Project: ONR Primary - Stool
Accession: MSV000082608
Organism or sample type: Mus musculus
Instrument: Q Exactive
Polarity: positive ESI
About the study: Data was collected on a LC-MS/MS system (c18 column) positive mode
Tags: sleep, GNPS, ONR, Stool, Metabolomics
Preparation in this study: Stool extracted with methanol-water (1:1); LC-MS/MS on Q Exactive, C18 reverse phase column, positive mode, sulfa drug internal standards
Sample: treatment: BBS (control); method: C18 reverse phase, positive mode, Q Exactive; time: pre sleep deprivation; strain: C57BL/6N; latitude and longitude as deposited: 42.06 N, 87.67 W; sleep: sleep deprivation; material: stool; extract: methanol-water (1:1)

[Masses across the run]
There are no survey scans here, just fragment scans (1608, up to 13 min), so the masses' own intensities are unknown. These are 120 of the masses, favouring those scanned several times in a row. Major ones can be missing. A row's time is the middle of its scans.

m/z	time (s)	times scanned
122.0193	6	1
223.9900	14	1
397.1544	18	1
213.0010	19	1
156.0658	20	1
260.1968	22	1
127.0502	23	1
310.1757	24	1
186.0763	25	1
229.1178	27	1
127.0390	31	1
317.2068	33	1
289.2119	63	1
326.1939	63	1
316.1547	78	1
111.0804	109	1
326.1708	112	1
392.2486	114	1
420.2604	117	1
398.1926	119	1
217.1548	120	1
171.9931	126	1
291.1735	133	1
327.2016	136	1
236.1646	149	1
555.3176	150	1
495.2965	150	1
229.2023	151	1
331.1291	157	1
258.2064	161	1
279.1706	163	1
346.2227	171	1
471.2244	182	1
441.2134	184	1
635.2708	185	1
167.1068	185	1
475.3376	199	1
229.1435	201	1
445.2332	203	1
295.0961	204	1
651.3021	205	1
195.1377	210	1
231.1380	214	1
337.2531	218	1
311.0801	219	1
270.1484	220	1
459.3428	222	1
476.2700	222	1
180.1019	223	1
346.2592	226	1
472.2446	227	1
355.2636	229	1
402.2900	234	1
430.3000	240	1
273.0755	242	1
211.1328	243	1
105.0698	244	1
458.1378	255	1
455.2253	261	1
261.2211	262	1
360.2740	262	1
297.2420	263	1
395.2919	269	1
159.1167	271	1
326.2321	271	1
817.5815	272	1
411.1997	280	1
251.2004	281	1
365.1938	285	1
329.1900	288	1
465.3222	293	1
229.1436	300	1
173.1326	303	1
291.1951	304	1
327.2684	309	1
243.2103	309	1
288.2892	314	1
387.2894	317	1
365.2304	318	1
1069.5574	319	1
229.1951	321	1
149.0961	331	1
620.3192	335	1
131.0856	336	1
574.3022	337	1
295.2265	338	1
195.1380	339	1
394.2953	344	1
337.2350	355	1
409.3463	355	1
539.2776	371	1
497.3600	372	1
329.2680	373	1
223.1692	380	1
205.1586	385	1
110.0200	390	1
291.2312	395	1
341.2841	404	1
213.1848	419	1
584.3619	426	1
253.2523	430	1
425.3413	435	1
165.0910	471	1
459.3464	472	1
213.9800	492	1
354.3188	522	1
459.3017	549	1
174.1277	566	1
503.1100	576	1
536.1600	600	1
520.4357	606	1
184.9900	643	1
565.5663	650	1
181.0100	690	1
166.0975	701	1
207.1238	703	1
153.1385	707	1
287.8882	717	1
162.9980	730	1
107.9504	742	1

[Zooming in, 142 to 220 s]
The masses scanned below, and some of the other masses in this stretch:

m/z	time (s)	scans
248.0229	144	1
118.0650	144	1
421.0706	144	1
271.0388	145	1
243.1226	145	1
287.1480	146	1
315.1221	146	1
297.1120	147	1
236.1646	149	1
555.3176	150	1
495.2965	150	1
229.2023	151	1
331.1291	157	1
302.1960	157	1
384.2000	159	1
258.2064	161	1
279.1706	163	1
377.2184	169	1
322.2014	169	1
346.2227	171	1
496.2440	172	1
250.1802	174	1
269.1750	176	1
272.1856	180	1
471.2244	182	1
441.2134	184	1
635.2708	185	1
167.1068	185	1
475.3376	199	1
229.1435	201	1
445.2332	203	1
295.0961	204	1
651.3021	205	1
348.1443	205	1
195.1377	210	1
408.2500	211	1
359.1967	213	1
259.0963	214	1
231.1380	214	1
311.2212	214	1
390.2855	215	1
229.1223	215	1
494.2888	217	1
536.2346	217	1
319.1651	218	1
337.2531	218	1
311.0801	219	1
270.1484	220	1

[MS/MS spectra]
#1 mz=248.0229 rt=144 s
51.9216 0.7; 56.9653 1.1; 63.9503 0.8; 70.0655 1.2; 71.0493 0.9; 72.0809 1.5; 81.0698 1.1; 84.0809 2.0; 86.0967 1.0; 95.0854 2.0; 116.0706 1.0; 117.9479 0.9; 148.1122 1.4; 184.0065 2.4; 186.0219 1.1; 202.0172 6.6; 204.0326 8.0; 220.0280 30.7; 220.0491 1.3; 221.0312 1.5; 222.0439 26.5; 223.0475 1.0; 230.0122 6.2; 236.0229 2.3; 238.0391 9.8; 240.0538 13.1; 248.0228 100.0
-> Likely calcium adduct ion: CaC10H10NO4+. Estimated probability 0.82.

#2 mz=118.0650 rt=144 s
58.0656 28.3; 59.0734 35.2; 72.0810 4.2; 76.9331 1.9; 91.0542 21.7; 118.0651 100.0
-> Composition C8H8N+; not identified further.

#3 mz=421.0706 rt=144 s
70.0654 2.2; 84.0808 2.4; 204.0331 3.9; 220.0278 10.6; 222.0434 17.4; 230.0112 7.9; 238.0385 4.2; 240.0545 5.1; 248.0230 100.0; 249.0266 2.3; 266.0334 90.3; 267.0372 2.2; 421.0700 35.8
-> Candidate ion formulas, none certain: C18H17N2O8S+ 0.37. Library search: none.

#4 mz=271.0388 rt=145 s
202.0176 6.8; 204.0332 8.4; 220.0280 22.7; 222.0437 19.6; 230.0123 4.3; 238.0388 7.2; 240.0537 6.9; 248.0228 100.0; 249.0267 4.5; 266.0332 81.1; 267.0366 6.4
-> Likely metal adduct ion. Estimated probability 0.66.

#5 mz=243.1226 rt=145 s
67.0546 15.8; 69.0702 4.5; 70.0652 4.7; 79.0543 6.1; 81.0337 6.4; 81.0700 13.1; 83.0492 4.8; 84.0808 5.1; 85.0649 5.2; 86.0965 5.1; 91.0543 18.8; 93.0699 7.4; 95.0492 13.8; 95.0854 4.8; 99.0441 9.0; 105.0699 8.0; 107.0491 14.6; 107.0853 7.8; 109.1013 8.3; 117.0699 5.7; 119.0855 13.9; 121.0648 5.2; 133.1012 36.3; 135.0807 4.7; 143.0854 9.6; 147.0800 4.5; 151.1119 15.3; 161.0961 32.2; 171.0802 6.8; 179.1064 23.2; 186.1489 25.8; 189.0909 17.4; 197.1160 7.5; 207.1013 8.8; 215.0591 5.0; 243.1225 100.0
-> Mass differences fit 2 H2O to 207.1013, 3 H2O to 189.0909, CH2O2 + H2O to 179.1064, C6H10O5 to 81.0700. By mass alone: 151.1119 C10H15O+, 135.0807 C9H11O+, 133.1012 C10H13+, 121.0648 C8H9O+, 119.0855 C9H11+, 109.1013 C8H13+, 107.0853 C8H11+, 107.0491 C7H7O+, 105.0699 C8H9+, 99.0441 C5H7O2+, 95.0854 C7H11+, 95.0492 C6H7O+, 93.0699 C7H9+, 91.0543 C7H7+, 86.0965 C5H12N+, 85.0649 C5H9O+, 84.0808 C5H10N+, 83.0492 C5H7O+, 81.0700 C6H9+, 81.0337 C5H5O+, 79.0543 C6H7+, 70.0652 C4H8N+, 69.0702 C5H9+, 67.0546 C5H7+. No formula scored well. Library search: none.

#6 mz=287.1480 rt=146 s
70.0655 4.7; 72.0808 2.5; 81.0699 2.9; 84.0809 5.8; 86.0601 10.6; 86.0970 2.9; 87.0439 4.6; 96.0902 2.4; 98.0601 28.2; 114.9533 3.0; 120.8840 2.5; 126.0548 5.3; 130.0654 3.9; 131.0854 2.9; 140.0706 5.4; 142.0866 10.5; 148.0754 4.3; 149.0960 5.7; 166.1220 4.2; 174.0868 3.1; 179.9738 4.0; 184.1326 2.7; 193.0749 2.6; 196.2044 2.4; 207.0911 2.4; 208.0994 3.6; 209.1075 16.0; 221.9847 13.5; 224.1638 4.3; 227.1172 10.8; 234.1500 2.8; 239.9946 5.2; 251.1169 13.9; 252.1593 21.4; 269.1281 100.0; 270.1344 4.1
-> Composition C13H20N4NaO2+; not identified further. This ion alone may not settle the call. Much of the strong signal is not assigned to this ion.

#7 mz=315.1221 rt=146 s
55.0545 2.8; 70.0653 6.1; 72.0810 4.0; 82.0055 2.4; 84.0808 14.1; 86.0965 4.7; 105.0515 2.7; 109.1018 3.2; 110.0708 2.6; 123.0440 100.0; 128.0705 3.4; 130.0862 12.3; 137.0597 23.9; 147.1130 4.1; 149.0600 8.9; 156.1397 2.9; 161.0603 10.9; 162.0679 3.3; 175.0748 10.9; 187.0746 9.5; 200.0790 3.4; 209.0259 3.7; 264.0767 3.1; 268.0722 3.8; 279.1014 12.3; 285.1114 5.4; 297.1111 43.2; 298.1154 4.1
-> Mass differences fit H2O to 297.1111, 2 H2O to 279.1014. By mass alone: 130.0862 C6H12NO2+, 123.0440 C7H7O2+, 84.0808 C5H10N+, 70.0653 C4H8N+. Candidate ion formulas, none certain: C13H20ClN4O3+ 0.13. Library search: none.

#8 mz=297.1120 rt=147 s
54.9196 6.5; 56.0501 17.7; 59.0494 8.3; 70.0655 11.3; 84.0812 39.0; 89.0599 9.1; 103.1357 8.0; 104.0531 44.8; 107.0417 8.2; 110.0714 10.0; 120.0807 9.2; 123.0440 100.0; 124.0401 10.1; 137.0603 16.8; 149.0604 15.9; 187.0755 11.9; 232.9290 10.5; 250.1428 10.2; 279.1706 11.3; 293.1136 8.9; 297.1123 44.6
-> By mass alone: 137.0603 C8H9O2+, 123.0440 C7H7O2+, 120.0807 C8H10N+, 110.0714 C5H8N3+, 89.0599 C4H9O2+, 84.0812 C5H10N+, 70.0655 C4H8N+, 59.0494 C3H7O+, 56.0501 C3H6N+. No formula scored well. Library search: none.

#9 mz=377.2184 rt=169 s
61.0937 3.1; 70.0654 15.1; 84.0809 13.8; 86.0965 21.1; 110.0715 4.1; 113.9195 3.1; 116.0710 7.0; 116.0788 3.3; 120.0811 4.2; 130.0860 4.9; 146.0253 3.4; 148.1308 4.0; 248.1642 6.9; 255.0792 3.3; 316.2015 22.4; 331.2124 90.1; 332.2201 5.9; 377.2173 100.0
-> Best ion formula, uncertain: C19H29N4O4+. This ion alone may not settle the call. Estimated probability 0.61.
Fragment ions: 70.0654 = C4H8N+ | 84.0809 = C5H10N+ | 86.0965 = C5H12N+ | 110.0715 = C5H8N3+ | 116.0710 = C5H10NO2+ | 120.0811 = C8H10N+ | 130.0860 = C6H12NO2+ | 248.1642 = C15H22NO2+ | 316.2015 = C18H26N3O2+ loss of CH3NO2 | 331.2124 = C18H27N4O2+ loss of CH2O2 | 377.2173 = C19H29N4O4+ precursor

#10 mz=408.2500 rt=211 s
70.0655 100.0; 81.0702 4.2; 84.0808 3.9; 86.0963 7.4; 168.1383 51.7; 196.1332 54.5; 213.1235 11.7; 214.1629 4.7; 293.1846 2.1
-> Ion C21H34N3O5+, likely [M+H]+ of C21H33N3O5; structure open. Estimated probability 0.98.
Structure candidates for C21H33N3O5 [M+H]+, most likely first: CC(C)CCC(=O)N1CCCC1C(=O)N1CCCC1C(=O)N1CCCC1C(=O)O (in silico), p=0.20 | not listed, p=0.80
Fragment ions: 70.0655 = C4H8N+ | 81.0702 = C6H9+ | 86.0963 = C5H12N+ | 168.1383 = C10H18NO+ | 196.1332 = C11H18NO2+ | 213.1235 = C10H17N2O3+

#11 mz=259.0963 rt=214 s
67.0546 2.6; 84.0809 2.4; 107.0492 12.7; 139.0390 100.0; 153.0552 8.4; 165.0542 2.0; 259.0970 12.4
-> Composition C15H15O4+; not identified further. Estimated probability 1.00.
Fragment ions: 107.0492 = C7H7O+ | 139.0390 = C7H7O3+ | 153.0552 = C8H9O3+ | 259.0970 = C15H15O4+ precursor

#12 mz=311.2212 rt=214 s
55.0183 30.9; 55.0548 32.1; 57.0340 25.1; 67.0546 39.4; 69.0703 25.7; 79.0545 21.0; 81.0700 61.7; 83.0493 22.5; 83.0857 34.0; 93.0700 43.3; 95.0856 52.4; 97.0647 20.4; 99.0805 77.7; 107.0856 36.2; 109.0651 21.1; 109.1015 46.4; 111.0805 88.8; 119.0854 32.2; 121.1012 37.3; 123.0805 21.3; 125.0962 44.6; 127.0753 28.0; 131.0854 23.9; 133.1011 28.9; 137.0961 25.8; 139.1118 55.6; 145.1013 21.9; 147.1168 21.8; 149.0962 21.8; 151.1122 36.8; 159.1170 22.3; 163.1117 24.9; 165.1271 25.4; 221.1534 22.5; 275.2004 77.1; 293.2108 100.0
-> Composition C18H31O4+; not identified further. Estimated probability 0.99.
Fragment ions: 55.0183 = C3H3O+ | 55.0548 = C4H7+ | 57.0340 = C3H5O+ | 67.0546 = C5H7+ | 69.0703 = C5H9+ | 79.0545 = C6H7+ | 81.0700 = C6H9+ | 83.0493 = C5H7O+ | 83.0857 = C6H11+ | 93.0700 = C7H9+ | 95.0856 = C7H11+ | 97.0647 = C6H9O+ | 99.0805 = C6H11O+ | 107.0856 = C8H11+ | 109.0651 = C7H9O+ | 109.1015 = C8H13+ | 111.0805 = C7H11O+ | 119.0854 = C9H11+ | 121.1012 = C9H13+ | 123.0805 = C8H11O+ | 125.0962 = C8H13O+ | 127.0753 = C7H11O2+ | 131.0854 = C10H11+ | 133.1011 = C10H13+ | 137.0961 = C9H13O+ | 139.1118 = C9H15O+ | 145.1013 = C11H13+ | 147.1168 = C11H15+ | 149.0962 = C10H13O+ | 151.1122 = C10H15O+ | 159.1170 = C12H15+ | 163.1117 = C11H15O+ | 165.1271 = C11H17O+ | 221.1534 = C14H21O2+ loss of C4H10O2 | 275.2004 = C18H27O2+ loss of 2 H2O | 293.2108 = C18H29O3+ loss of H2O

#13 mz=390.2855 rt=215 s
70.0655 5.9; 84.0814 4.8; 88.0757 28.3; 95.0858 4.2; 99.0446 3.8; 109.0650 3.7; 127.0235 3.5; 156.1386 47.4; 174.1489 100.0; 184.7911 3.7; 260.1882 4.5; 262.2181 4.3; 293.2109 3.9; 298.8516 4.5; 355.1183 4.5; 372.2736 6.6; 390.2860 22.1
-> Ion C20H40NO6+; neutral C20H39NO6, RDBE 2; structure open.
Fragment ions: 70.0655 = C4H8N+ | 84.0814 = C5H10N+ | 88.0757 = C4H10NO+ | 95.0858 = C7H11+ | 156.1386 = C9H18NO+ | 174.1489 = C9H20NO2+ | 372.2736 = C20H38NO5+ loss of H2O | 390.2860 = C20H40NO6+ precursor

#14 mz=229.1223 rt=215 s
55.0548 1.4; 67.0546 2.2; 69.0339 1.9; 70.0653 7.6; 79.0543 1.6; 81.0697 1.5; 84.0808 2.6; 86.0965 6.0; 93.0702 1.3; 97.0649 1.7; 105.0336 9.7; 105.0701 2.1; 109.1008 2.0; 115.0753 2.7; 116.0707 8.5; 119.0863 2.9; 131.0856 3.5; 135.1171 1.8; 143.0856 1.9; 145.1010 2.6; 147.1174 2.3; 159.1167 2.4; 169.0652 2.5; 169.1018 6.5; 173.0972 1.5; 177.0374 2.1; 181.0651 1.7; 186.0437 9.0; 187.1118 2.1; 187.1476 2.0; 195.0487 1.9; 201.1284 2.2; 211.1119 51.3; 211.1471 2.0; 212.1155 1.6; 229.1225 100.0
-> Precursor ion composition C15H17O2+; no structure assigned.
Fragment ions: 67.0546 = C5H7+ | 105.0336 = C7H5O+ | 105.0701 = C8H9+ | 115.0753 = C6H11O2+ | 119.0863 = C9H11+ | 131.0856 = C10H11+ loss of C5H6O2 | 145.1010 = C11H13+ loss of C4H4O2 | 147.1174 = C11H15+ loss of C4H2O2 | 159.1167 = C12H15+ loss of C3H2O2 | 169.0652 = C12H9O+ loss of C3H8O | 169.1018 = C13H13+ loss of C2H4O2 | 187.1118 = C13H15O+ loss of C2H2O | 201.1284 = C14H17O+ loss of CO | 211.1119 = C15H15O+ loss of H2O | 229.1225 = C15H17O2+ precursor

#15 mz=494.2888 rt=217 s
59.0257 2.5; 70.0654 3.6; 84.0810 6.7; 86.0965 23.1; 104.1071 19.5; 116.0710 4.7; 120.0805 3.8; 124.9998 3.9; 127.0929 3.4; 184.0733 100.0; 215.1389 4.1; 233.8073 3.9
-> Composition C23H45NO8P+; not identified further. Estimated probability 0.99. Class: Glycerophospholipids.
Fragment ions: 84.0810 = C5H10N+ | 86.0965 = C5H12N+ | 104.1071 = C5H14NO+ | 116.0710 = C5H10NO2+ | 184.0733 = C5H15NO4P+

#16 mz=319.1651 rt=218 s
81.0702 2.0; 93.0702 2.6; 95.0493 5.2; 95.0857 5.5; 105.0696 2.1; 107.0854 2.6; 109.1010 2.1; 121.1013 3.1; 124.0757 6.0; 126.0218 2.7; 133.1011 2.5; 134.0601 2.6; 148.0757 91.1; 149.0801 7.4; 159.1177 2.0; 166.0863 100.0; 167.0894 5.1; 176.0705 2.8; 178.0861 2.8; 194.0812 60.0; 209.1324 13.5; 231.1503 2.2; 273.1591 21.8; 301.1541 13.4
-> Ion C17H23N2O4+, likely [M+H]+ of C17H22N2O4; structure open. Estimated probability 0.93.
Fragment ions: 95.0493 = C6H7O+ | 95.0857 = C7H11+ | 124.0757 = C7H10NO+ | 148.0757 = C9H10NO+ | 166.0863 = C9H12NO2+ | 194.0812 = C10H12NO3+ | 209.1324 = C16H17+ | 273.1591 = C16H21N2O2+ loss of CH2O2 | 301.1541 = C17H21N2O3+ loss of H2O

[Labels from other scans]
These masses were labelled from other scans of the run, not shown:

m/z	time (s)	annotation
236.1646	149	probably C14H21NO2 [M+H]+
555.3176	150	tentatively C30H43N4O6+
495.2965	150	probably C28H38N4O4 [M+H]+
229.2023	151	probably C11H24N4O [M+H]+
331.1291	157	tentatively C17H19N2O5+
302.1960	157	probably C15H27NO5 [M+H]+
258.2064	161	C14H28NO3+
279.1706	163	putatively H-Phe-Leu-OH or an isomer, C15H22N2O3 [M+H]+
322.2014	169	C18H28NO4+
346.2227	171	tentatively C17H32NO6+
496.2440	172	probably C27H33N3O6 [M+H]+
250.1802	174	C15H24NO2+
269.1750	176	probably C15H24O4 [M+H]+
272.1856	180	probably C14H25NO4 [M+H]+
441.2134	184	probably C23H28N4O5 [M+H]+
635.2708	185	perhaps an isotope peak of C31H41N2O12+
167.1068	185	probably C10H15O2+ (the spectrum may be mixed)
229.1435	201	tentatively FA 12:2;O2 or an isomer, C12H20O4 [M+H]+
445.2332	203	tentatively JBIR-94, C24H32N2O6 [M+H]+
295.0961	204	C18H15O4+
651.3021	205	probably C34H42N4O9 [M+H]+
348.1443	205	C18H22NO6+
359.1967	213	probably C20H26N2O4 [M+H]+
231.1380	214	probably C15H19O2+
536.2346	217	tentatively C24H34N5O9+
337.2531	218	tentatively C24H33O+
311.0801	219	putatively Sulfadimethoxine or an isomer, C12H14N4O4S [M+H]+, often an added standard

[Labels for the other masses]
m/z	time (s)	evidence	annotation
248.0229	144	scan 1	probably a calcium adduct ion
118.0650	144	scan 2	probably C8H8N+
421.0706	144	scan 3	unassigned
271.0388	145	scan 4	probably a metal adduct ion
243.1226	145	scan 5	unassigned
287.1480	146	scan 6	probably C13H20N4NaO2+ (the spectrum may be mixed)
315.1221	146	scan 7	unassigned
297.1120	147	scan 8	unassigned
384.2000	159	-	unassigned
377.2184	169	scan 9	tentatively C19H29N4O4+
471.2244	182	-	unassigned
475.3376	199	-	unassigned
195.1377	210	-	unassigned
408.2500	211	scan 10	probably C21H33N3O5 [M+H]+
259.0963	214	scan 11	C15H15O4+
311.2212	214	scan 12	C18H31O4+
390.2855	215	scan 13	C20H40NO6+
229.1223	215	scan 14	C15H17O2+
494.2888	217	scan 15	C23H45NO8P+
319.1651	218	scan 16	probably C17H22N2O4 [M+H]+
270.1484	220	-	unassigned